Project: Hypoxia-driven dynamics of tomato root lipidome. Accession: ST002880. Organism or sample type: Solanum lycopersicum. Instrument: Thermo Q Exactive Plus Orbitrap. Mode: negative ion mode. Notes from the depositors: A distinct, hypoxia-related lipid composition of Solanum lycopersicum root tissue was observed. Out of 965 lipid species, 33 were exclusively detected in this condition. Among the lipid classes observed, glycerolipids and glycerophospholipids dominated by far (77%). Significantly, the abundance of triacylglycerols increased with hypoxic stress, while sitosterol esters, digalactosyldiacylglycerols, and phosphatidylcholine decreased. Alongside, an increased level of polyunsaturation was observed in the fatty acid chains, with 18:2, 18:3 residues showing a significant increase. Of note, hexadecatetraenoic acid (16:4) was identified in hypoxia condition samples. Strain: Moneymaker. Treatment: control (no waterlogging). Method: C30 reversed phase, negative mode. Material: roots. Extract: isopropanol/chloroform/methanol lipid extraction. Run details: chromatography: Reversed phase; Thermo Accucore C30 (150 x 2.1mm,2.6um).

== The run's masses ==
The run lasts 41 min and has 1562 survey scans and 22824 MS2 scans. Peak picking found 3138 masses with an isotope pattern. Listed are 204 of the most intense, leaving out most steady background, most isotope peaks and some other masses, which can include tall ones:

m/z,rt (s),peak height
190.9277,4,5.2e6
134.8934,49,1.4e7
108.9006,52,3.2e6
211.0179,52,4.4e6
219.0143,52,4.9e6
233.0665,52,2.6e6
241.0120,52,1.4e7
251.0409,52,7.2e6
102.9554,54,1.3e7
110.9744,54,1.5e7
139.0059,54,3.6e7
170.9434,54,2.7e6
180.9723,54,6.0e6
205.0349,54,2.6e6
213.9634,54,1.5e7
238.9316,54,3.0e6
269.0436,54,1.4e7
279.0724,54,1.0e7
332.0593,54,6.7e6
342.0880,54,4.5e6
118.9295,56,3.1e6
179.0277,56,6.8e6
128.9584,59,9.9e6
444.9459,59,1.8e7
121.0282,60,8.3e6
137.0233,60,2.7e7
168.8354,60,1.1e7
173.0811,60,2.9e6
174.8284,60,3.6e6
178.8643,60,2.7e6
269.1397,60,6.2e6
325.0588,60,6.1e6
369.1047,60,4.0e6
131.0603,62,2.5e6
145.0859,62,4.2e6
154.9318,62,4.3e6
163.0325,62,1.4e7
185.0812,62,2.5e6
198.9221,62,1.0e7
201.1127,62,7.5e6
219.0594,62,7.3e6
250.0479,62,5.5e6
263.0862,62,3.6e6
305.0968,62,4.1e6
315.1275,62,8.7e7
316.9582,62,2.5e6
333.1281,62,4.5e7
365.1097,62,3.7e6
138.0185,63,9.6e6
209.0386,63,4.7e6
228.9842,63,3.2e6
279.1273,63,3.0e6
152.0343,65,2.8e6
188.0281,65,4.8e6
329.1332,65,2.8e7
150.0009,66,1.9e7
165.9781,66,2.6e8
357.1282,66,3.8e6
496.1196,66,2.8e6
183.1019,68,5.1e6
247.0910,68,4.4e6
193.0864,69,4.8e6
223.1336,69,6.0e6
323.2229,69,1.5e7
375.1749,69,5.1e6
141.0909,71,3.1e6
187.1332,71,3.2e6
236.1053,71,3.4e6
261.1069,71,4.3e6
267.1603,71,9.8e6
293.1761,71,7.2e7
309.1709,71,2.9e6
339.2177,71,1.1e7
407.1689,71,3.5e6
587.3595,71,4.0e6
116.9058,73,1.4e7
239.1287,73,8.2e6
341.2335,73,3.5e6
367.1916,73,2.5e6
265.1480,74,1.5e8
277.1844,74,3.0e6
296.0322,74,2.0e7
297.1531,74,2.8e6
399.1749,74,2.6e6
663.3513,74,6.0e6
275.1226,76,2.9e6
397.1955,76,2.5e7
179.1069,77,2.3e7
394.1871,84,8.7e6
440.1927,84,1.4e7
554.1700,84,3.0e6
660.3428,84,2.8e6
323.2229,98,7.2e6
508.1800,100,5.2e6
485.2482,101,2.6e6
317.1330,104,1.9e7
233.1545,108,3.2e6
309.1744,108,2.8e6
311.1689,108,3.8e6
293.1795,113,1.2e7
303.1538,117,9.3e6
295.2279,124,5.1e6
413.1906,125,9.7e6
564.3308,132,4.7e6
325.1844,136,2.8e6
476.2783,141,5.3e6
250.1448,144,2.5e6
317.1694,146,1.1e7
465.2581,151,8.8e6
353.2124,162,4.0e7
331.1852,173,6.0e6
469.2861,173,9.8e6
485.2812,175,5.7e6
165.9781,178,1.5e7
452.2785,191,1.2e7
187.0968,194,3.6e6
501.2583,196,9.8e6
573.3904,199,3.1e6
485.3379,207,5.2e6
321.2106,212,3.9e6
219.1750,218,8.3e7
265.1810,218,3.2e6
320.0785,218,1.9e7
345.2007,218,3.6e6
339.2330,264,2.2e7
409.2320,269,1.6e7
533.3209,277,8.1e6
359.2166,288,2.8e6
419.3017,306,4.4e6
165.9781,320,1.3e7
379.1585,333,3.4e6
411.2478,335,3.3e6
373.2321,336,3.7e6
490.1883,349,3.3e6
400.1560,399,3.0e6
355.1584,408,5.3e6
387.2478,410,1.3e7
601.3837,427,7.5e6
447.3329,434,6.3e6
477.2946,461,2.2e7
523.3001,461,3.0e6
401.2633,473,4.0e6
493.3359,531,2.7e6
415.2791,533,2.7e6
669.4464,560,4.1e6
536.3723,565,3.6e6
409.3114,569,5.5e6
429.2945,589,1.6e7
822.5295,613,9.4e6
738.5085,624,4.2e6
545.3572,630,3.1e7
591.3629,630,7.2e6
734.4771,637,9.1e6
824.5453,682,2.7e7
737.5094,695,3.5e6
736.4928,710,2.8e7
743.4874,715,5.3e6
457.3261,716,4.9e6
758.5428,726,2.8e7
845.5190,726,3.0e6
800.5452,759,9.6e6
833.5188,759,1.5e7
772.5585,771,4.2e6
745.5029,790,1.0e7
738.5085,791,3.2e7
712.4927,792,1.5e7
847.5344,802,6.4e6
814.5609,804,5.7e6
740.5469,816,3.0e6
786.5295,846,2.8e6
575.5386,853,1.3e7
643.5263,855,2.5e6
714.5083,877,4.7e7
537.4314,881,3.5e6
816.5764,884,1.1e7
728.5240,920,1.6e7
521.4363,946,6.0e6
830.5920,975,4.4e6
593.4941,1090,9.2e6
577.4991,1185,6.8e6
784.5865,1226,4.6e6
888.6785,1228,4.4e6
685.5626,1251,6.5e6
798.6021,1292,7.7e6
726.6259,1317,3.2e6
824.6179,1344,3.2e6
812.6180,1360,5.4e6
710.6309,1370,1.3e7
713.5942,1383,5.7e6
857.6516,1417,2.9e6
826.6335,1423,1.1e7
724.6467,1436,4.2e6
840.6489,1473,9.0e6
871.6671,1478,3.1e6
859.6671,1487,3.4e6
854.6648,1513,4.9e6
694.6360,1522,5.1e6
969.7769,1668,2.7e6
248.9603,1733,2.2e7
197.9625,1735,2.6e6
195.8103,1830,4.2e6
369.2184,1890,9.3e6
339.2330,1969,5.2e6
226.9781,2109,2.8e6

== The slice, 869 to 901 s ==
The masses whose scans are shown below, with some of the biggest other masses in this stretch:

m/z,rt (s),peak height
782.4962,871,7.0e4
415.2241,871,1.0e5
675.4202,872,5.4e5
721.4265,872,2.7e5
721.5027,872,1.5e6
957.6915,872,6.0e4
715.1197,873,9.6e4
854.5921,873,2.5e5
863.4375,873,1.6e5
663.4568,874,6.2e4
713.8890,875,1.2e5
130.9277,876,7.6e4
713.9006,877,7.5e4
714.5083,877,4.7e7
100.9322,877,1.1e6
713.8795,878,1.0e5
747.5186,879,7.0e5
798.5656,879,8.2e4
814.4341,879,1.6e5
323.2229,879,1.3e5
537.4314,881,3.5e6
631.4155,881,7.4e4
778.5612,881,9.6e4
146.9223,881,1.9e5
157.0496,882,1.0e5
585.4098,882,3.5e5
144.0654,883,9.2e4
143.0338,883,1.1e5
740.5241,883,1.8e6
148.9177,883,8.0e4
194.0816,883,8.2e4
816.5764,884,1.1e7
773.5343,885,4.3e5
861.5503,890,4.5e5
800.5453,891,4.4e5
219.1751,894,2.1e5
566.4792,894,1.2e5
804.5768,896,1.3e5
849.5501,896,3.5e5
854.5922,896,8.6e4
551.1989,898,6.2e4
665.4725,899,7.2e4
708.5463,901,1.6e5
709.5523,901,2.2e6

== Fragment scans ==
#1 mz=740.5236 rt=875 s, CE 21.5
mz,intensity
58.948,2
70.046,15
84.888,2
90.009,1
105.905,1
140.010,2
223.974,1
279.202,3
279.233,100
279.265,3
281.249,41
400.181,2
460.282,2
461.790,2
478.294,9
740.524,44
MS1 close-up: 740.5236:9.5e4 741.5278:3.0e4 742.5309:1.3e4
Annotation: The fragments point to phosphatidylethanolamine: PE 18:1_18:2, C41H76NO8P, [M-H]-.
Peaks: 279.233 C18H31O2-; 281.249 C18H33O2-; 478.294 C23H45NO7P-; 740.524 C41H75NO8P- precursor

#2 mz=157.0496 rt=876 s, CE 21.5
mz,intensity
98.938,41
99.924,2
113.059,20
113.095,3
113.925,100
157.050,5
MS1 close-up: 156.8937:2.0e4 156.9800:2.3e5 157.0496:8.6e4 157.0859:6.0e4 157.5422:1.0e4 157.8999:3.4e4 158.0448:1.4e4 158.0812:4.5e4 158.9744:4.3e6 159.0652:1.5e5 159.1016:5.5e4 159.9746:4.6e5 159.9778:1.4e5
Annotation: Likely inorganic or metal-containing ion. Estimated probability 0.80. The spectrum may be mixed.

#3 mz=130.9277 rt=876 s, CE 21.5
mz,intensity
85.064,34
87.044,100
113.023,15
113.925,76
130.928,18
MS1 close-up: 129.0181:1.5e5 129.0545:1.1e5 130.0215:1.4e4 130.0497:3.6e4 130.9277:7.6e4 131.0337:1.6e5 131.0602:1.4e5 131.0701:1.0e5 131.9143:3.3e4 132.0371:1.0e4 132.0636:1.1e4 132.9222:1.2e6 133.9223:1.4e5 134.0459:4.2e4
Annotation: Likely inorganic or metal-containing ion. This scan alone may not settle the call. Estimated probability 0.78. The spectrum may be mixed.

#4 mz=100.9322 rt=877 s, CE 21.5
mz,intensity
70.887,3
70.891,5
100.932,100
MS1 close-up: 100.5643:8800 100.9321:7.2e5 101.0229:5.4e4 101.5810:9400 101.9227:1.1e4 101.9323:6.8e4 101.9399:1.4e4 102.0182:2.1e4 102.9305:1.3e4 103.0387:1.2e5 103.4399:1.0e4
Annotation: Likely inorganic or metal-containing ion. This scan alone may not settle the call. Estimated probability 0.77.

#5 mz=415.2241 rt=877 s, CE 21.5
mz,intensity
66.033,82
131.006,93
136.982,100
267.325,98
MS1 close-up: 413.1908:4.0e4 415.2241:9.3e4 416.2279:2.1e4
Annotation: Tentative composition C23H31N2O5-. Another ion of the same compound would help confirm this. Some main peaks are unassigned, so the spectrum may be mixed.

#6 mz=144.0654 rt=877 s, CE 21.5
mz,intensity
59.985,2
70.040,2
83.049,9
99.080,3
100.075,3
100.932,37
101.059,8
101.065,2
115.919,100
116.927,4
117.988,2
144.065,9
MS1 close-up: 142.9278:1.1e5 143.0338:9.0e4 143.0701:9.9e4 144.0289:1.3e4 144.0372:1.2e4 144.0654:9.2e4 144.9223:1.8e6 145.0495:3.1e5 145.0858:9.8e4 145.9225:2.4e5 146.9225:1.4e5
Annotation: Likely inorganic or metal-containing ion. Estimated probability 0.80.

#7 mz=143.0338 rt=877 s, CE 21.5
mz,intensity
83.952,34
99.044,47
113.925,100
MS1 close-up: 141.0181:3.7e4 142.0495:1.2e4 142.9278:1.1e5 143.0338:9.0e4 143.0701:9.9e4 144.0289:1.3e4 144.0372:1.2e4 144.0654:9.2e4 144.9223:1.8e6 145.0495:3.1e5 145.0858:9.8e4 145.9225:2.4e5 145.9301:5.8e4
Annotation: Likely inorganic or metal-containing ion. This scan alone may not settle the call. Estimated probability 0.78. The spectrum may be mixed.

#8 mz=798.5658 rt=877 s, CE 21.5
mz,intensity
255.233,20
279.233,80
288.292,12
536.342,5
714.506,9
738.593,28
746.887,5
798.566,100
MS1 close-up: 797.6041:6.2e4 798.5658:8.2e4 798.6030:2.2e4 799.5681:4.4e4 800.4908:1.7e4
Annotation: Tentative composition C44H81NO9P-. Another ion of the same compound would help confirm this. Estimated probability 0.55.
Peaks: 255.233 C16H31O2-; 279.233 C18H31O2-; 714.506 C39H73NO8P- (loss of C5H8O); 798.566 C44H81NO9P- precursor

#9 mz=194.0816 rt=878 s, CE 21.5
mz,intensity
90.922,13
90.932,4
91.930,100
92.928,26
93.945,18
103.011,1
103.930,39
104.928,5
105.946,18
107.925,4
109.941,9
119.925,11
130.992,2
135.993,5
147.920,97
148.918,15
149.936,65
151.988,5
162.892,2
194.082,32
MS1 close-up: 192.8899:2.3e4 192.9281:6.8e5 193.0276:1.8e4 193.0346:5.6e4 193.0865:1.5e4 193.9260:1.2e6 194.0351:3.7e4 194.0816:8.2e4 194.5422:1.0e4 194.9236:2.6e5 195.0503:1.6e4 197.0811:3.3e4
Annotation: Likely inorganic or metal-containing ion. Estimated probability 0.80. The spectrum may be mixed.

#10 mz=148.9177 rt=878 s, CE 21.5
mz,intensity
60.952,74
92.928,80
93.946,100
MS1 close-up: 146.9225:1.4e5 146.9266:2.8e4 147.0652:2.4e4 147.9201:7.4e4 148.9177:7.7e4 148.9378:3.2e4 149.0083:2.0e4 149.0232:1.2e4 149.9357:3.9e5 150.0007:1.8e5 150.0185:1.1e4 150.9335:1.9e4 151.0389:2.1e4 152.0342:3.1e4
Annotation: Likely inorganic or metal-containing ion. This scan alone may not settle the call. Estimated probability 0.78.

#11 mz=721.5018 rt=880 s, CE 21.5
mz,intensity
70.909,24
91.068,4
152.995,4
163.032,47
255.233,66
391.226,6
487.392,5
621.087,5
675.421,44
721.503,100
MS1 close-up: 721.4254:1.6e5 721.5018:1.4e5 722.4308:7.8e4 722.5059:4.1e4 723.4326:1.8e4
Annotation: C38H74O10P-; most likely C38H75O10P as [M-H]-. No structure assigned. Estimated probability 0.91. Likely class: Glycerophospholipids.
Peaks: 152.995 C3H6O5P-; 255.233 C16H31O2-; 391.226 C19H36O6P-; 487.392 C28H56O4P-; 721.503 C38H74O10P- precursor

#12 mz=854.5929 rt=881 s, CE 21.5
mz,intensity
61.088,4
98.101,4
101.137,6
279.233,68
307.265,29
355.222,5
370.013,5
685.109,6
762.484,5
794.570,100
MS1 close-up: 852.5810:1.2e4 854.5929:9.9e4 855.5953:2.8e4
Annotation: Fragments are those of a phosphatidylcholine. Mass fits PC 18:2_20:2, C46H84NO8P, as [M+HCOO]-. Chain lengths come from the fragments; sn-positions and double-bond positions are open.
Peaks: 279.233 C18H31O2-; 307.265 C20H35O2-; 794.570 C45H81NO8P- (loss of C2H4O2)

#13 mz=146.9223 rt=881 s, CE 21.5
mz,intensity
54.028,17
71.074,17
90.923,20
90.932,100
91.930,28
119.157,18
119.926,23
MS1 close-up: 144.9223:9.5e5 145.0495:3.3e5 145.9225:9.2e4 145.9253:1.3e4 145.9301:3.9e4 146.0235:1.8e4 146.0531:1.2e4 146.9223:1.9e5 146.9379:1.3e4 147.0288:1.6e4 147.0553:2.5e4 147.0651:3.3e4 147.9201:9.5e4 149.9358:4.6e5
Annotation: Likely inorganic or metal-containing ion. Estimated probability 0.80.

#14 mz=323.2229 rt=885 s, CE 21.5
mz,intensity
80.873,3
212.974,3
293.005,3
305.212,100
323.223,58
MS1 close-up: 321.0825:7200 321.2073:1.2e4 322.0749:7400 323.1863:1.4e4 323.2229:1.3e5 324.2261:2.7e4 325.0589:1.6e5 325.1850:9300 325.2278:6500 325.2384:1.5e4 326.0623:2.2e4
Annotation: C19H31O4-; most likely C19H32O4 as [M-H]-. No structure assigned. Estimated probability 0.86.
Peaks: 305.212 C19H29O3- (loss of H2O); 323.223 C19H31O4- precursor

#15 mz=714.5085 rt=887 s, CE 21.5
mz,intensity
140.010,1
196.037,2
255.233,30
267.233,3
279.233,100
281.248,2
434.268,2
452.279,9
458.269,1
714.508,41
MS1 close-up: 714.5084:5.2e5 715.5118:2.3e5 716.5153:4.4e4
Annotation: The fragments point to phosphatidylethanolamine: PE 16:0_18:2, C39H74NO8P, [M-H]-.
Peaks: 255.233 C16H31O2-; 279.233 C18H31O2-; 452.279 C21H43NO7P-; 714.508 C39H73NO8P- precursor

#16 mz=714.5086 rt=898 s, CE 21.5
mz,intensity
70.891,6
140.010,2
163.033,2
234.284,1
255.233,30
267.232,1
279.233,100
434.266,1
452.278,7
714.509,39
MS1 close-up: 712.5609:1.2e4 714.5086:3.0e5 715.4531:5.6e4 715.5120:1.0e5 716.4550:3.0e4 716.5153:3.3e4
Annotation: C39H73NO8P-; most likely C39H74NO8P as [M-H]-. No structure assigned. Estimated probability 0.98. Likely class: Glycerophospholipids.
Peaks: 255.233 C16H31O2-; 279.233 C18H31O2-; 452.278 C21H43NO7P-; 714.509 C39H73NO8P- precursor

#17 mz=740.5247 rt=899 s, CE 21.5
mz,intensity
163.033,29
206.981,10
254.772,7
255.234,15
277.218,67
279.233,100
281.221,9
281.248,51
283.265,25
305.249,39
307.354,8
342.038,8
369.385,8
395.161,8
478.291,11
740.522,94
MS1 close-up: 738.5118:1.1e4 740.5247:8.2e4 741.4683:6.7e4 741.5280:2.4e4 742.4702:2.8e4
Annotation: C41H75NO8P-; most likely C41H76NO8P as [M-H]-. No structure assigned. Estimated probability 0.96. Likely class: Glycerophospholipids.
Peaks: 255.234 C16H31O2-; 277.218 C18H29O2-; 279.233 C18H31O2-; 281.248 C18H33O2-; 305.249 C20H33O2-; 740.522 C41H75NO8P- precursor

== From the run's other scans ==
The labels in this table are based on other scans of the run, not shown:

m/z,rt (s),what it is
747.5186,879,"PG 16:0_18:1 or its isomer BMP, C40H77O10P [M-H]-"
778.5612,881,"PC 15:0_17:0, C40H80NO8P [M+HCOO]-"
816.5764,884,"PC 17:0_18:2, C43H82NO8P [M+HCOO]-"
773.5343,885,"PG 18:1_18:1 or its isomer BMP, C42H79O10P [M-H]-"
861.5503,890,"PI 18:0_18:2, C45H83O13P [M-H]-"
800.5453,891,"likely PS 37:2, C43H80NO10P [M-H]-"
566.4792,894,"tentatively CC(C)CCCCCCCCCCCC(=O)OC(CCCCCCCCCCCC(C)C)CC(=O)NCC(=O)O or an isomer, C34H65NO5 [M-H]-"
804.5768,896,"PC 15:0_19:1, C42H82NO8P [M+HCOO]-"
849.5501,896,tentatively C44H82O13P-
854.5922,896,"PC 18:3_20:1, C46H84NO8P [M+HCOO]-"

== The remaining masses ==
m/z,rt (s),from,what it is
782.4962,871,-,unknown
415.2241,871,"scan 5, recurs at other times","tentatively C23H31N2O5- (the spectrum may be mixed) (perhaps background, or a peak's tail)"
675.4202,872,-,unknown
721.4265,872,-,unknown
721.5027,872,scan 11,probably C38H75O10P [M-H]-
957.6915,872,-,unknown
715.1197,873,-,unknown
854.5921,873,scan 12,"PC 18:2_20:2, C46H84NO8P [M+HCOO]-"
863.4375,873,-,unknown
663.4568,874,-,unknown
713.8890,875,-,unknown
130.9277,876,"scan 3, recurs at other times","probably an inorganic or metal-containing ion (perhaps background, or a peak's tail)"
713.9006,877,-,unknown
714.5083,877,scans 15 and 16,"PE 16:0_18:2, C39H74NO8P [M-H]-"
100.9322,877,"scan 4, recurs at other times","probably an inorganic or metal-containing ion (perhaps background, or a peak's tail)"
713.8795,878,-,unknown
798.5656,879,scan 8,tentatively C44H81NO9P-
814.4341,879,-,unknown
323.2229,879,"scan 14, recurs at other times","probably C19H32O4 [M-H]- (perhaps background, or a peak's tail)"
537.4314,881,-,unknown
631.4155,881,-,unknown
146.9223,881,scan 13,probably an inorganic or metal-containing ion
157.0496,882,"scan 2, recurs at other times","probably an inorganic or metal-containing ion (perhaps background, or a peak's tail)"
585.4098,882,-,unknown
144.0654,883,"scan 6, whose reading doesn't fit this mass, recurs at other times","unknown (perhaps background, or a peak's tail)"
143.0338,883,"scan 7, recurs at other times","probably an inorganic or metal-containing ion (perhaps background, or a peak's tail)"
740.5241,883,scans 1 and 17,"PE 18:1_18:2, C41H76NO8P [M-H]-"
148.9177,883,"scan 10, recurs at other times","probably an inorganic or metal-containing ion (perhaps background, or a peak's tail)"
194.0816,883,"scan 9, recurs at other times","probably an inorganic or metal-containing ion (perhaps background, or a peak's tail)"
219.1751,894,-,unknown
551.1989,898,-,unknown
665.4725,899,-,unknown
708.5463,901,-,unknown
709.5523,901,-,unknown